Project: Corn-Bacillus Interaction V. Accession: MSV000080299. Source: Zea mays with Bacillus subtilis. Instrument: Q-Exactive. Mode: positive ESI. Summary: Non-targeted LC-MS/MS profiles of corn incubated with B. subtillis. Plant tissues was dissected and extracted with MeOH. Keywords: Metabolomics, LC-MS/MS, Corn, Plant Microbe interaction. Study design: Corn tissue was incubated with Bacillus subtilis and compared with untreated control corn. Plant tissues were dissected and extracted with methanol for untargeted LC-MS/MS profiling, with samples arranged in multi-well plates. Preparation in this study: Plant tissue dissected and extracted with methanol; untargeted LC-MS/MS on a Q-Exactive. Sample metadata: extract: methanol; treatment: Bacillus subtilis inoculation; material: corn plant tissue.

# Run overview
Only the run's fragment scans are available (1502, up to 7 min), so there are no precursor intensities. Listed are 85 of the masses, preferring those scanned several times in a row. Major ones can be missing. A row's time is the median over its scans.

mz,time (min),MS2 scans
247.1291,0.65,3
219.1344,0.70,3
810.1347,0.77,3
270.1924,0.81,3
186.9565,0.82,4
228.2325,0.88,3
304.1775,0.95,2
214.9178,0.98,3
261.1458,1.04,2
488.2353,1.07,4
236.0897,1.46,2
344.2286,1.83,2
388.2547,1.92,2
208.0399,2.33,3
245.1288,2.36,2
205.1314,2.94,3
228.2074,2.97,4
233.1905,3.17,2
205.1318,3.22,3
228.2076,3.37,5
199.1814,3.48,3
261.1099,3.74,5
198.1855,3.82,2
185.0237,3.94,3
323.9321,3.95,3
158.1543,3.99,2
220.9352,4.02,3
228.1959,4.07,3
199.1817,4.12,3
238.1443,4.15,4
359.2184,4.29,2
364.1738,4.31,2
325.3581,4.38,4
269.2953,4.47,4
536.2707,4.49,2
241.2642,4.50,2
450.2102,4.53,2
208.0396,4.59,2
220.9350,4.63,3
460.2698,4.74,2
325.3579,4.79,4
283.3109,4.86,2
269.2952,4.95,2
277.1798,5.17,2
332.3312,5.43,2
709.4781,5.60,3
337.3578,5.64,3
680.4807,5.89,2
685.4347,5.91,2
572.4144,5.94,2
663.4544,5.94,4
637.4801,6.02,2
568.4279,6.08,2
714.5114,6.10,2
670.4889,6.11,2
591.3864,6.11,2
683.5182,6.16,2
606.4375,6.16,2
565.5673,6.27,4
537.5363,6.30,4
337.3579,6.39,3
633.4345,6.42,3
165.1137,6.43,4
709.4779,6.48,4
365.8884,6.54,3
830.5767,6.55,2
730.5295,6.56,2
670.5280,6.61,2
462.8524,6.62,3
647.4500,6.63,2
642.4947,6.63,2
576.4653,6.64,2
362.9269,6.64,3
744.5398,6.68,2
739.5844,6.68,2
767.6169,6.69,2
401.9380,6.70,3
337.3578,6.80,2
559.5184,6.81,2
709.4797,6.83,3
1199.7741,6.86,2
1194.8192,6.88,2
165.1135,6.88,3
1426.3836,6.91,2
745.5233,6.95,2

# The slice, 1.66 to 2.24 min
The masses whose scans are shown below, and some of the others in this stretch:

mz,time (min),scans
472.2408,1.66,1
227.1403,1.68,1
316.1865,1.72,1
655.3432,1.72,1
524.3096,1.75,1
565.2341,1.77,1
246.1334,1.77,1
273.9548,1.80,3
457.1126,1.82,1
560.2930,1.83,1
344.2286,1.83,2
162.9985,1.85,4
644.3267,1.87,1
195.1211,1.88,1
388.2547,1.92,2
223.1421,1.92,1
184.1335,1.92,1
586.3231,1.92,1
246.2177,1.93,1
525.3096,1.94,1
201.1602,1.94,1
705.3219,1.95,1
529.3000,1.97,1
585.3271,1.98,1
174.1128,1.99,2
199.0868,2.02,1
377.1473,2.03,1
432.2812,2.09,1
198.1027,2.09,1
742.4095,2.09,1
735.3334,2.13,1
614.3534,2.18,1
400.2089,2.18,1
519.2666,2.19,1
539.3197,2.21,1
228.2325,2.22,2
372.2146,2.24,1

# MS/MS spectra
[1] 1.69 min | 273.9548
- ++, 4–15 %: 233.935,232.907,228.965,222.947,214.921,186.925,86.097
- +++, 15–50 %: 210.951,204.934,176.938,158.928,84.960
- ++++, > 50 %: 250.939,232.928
Reads as inorganic or metal-containing ion.

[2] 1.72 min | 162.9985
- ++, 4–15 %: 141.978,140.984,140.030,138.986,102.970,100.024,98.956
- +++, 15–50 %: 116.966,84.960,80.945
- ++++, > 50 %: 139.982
Reads as inorganic or metal-containing ion.

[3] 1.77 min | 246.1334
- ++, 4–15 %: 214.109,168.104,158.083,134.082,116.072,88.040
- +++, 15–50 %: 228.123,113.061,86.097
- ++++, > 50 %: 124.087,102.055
Tentative composition C11H20NO5+.

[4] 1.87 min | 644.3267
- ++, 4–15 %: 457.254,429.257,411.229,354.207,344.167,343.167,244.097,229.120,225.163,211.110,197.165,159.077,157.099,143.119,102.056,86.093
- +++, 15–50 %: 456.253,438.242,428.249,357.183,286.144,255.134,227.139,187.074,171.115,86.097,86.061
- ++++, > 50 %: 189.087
Likely formula C27H45N7O11 ([M+H]+, ion C27H46N7O11+).
Annotated peaks:
- 86.061 C4H8NO+
- 86.097 C5H12N+
- 102.056 C4H8NO2+
- 159.077 C6H11N2O3+
- 187.074 C10H9N3O+•
- 189.087 C7H13N2O4+
- 197.165 C11H21N2O+
- 225.163 C17H21+
- 227.139 C11H19N2O3+
- 229.120 C11H13N6+
- 244.097 C14H14NO3+
- 255.134 C12H19N2O4+
- 286.144 C17H20NO3+
- 343.167 C20H19N6+
- 354.207 C22H28NO3+
- 411.229 C24H31N2O4+
- 457.254 C22H37N2O8+

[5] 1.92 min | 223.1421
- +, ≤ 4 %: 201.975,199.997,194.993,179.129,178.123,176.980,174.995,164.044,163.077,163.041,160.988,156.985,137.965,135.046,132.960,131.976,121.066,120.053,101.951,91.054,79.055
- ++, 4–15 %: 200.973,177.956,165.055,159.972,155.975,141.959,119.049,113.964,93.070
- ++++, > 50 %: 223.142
Ion formula C10H20N2NaO2+; adduct and structure open. This ion alone may not settle the call.

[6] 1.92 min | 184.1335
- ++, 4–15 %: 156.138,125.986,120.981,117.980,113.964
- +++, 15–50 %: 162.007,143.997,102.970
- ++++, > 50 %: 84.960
Ion formula C10H18NO2+; adduct and structure open. This ion alone may not settle the call. Much of the strong signal is not assigned to this ion.

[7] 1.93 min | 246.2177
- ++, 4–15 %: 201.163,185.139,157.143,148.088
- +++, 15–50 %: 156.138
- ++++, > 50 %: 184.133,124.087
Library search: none. Tentative formulas, best first: C12H28N3O2+ 0.14. Low-mass fragments fit 156.138 C9H18NO+.

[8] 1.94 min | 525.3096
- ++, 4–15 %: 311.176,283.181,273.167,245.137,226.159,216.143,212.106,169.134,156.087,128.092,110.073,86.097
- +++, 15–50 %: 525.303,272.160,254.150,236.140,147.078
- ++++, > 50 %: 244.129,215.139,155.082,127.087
Likely formula C29H40N4O5 ([M+H]+, ion C29H41N4O5+). This scan alone may not settle the call.
Annotated peaks:
- 86.097 C5H12N+
- 127.087 C6H11N2O+
- 147.078 C8H9N3+•
- 155.082 C7H11N2O2+
- 169.134 C9H17N2O+
- 215.139 C10H19N2O3+
- 226.159 C16H20N+
- 236.140 C12H18N3O2+
- 244.129 C10H18N3O4+
- 254.150 C12H20N3O3+
- 272.160 C12H22N3O4+
- 283.181 C18H23N2O+
- 311.176 C19H23N2O2+
- 525.303 C29H41N4O5+ precursor

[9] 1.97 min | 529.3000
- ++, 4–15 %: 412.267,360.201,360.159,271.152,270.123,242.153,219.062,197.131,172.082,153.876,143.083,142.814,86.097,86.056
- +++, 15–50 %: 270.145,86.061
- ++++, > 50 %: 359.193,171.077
Likely formula C23H40N6O8 ([M+H]+, ion C23H41N6O8+). This scan alone may not settle the call.
Annotated peaks:
- 86.061 C4H8NO+
- 86.097 C5H12N+
- 171.077 C7H11N2O3+
- 242.153 C16H20NO+
- 270.123 C15H16N3O2+
- 270.145 C12H20N3O4+
- 271.152 C10H19N6O3+
- 359.193 C15H27N4O6+
- 360.201 C17H30NO7+
- 412.267 C17H38N3O8+

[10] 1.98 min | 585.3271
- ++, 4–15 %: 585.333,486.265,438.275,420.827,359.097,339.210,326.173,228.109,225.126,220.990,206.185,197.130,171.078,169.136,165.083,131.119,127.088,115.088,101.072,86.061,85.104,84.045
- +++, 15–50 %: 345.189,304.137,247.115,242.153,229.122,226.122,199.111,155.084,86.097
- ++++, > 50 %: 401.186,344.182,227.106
Likely formula C26H44N6O9 ([M+H]+, ion C26H45N6O9+).
Annotated peaks:
- 84.045 C4H6NO+
- 86.061 C4H8NO+
- 86.097 C5H12N+
- 101.072 C4H9N2O+
- 199.111 C12H13N3+•
- 226.122 C15H16NO+
- 227.106 C15H15O2+
- 229.122 C15H17O2+
- 242.153 C16H20NO+
- 247.115 C7H15N6O4+
- 304.137 C11H20N4O6+•
- 344.182 C15H26N3O6+
- 345.189 C13H25N6O5+

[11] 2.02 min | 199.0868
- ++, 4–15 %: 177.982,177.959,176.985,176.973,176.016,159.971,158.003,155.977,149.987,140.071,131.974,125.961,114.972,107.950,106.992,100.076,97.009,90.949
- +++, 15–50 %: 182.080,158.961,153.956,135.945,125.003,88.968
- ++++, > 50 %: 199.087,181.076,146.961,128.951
Likely formula C12H10N2O ([M+H]+, ion C12H11N2O+). Much of the strong signal is not assigned to this ion.

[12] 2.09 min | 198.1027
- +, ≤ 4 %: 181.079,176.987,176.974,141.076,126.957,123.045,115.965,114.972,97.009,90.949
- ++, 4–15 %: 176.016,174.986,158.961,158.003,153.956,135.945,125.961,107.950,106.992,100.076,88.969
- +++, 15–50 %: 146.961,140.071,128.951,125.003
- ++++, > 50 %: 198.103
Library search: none. No formula scored well.

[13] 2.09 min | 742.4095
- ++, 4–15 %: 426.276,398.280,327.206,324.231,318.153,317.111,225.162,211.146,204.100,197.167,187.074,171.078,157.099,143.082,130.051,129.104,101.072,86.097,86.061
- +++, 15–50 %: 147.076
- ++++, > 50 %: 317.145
Tentative composition C32H56N9O11+.
Annotated peaks:
- 86.061 C4H8NO+
- 86.097 C5H12N+
- 101.072 C4H9N2O+
- 130.051 C5H8NO3+
- 143.082 C6H11N2O2+
- 147.076 C5H11N2O3+
- 171.078 C10H9N3+•
- 317.111 C12H13N8O3+
- 327.206 C20H27N2O2+
- 398.280 C24H36N3O2+
- 426.276 C25H36N3O3+

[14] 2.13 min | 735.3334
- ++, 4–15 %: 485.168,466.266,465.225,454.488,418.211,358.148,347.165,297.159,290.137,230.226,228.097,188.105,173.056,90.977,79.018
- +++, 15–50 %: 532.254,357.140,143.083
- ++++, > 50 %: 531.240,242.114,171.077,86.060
Likely formula C32H46N8O12 ([M+H]+, ion C32H47N8O12+).
Candidates for C32H46N8O12 [M+H]+, with the chance of each:
- 0.14 CC(NC(=O)CNC(=O)C1CC(O)CN1C(=O)C(Cc1ccccc1)NC(=O)CN)C(=O)NC(CC(=O)O)C(=O)NCC(=O)NC(C(=O)O)C(C)C (in silico)
- 0.86 none of these
Annotated peaks:
- 79.018 C5H3O+
- 86.060 C4H8NO+
- 171.077 C7H11N2O3+
- 173.056 C6H9N2O4+
- 228.097 C9H14N3O4+
- 242.114 C10H16N3O4+
- 297.159 C18H21N2O2+
- 485.168 C23H25N4O8+
- 531.240 C21H35N6O10+

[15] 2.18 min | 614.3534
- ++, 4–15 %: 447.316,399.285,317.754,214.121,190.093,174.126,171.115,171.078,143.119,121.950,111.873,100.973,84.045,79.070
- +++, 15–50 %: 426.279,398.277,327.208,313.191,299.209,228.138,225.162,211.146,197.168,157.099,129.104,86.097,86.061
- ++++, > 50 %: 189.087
Likely formula C27H47N7O9 ([M+H]+, ion C27H48N7O9+).
Annotated peaks:
- 84.045 C4H6NO+
- 86.061 C4H8NO+
- 86.097 C5H12N+
- 189.087 C7H13N2O4+
- 228.138 C15H18NO+
- 299.209 C14H27N4O3+
- 313.191 C19H25N2O2+
- 327.208 C20H27N2O2+

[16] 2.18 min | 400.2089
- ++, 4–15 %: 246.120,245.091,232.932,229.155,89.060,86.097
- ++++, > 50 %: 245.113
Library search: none. Tentative formulas, best first: C18H30N3O7+ 0.08.

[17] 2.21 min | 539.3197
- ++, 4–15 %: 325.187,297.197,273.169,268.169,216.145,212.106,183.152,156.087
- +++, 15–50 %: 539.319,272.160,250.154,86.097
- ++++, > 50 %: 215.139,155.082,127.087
Likely formula C25H42N6O7 ([M+H]+, ion C25H43N6O7+). Class: Polypeptides.
Candidates for C25H42N6O7 [M+H]+, with the chance of each:
- 0.25 CCC(C)C(NC(=O)C1CCCN1C(=O)CN)C(=O)NCC(=O)N1CCCC1C(=O)NC(C(=O)O)C(C)C
- 0.06 CC(C)CC(NC(=O)C1CCCN1C(=O)CN)C(=O)NCC(=O)N1CCCC1C(=O)NC(C(=O)O)C(C)C (in silico)
- 0.69 none of these
Annotated peaks:
- 86.097 C5H12N+
- 127.087 C6H11N2O+
- 155.082 C7H11N2O2+
- 212.106 C14H14NO+
- 215.139 C10H19N2O3+
- 250.154 C13H20N3O2+
- 268.169 C18H22NO+
- 272.160 C12H22N3O4+
- 273.169 C14H25O5+
- 297.197 C19H25N2O+
- 325.187 C15H25N4O4+
- 539.319 C25H43N6O7+ precursor

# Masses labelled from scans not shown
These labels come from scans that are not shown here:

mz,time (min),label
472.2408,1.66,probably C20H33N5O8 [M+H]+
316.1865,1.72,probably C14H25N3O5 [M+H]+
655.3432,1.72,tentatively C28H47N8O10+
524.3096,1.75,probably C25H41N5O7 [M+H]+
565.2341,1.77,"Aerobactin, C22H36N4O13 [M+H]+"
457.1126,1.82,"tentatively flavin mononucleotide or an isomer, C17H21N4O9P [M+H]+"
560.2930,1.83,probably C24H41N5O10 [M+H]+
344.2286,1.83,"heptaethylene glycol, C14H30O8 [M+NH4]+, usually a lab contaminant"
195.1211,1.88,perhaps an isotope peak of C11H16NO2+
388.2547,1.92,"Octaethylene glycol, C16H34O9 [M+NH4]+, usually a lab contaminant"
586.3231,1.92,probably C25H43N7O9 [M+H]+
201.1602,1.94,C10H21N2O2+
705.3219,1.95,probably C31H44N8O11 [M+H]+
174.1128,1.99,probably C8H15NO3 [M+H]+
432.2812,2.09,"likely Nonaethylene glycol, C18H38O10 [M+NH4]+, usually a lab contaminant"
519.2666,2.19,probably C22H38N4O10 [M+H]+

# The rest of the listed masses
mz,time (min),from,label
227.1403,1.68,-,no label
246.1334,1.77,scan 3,tentatively C11H20NO5+
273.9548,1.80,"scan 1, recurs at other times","probably an inorganic or metal-containing ion (perhaps background, or a peak's tail)"
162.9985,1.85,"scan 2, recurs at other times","probably an inorganic or metal-containing ion (perhaps background, or a peak's tail)"
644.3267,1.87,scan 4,probably C27H45N7O11 [M+H]+
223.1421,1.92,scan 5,probably C10H20N2NaO2+
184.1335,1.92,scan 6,probably C10H18NO2+ (the spectrum may be mixed)
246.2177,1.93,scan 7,no label
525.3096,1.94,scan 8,probably C29H40N4O5 [M+H]+
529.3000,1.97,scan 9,probably C23H40N6O8 [M+H]+
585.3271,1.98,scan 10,probably C26H44N6O9 [M+H]+
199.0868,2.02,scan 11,probably C12H10N2O [M+H]+ (the spectrum may be mixed)
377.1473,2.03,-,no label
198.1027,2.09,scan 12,no label
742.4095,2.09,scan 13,tentatively C32H56N9O11+
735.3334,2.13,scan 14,probably C32H46N8O12 [M+H]+
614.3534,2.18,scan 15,probably C27H47N7O9 [M+H]+
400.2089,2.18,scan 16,no label
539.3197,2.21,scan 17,probably C25H42N6O7 [M+H]+
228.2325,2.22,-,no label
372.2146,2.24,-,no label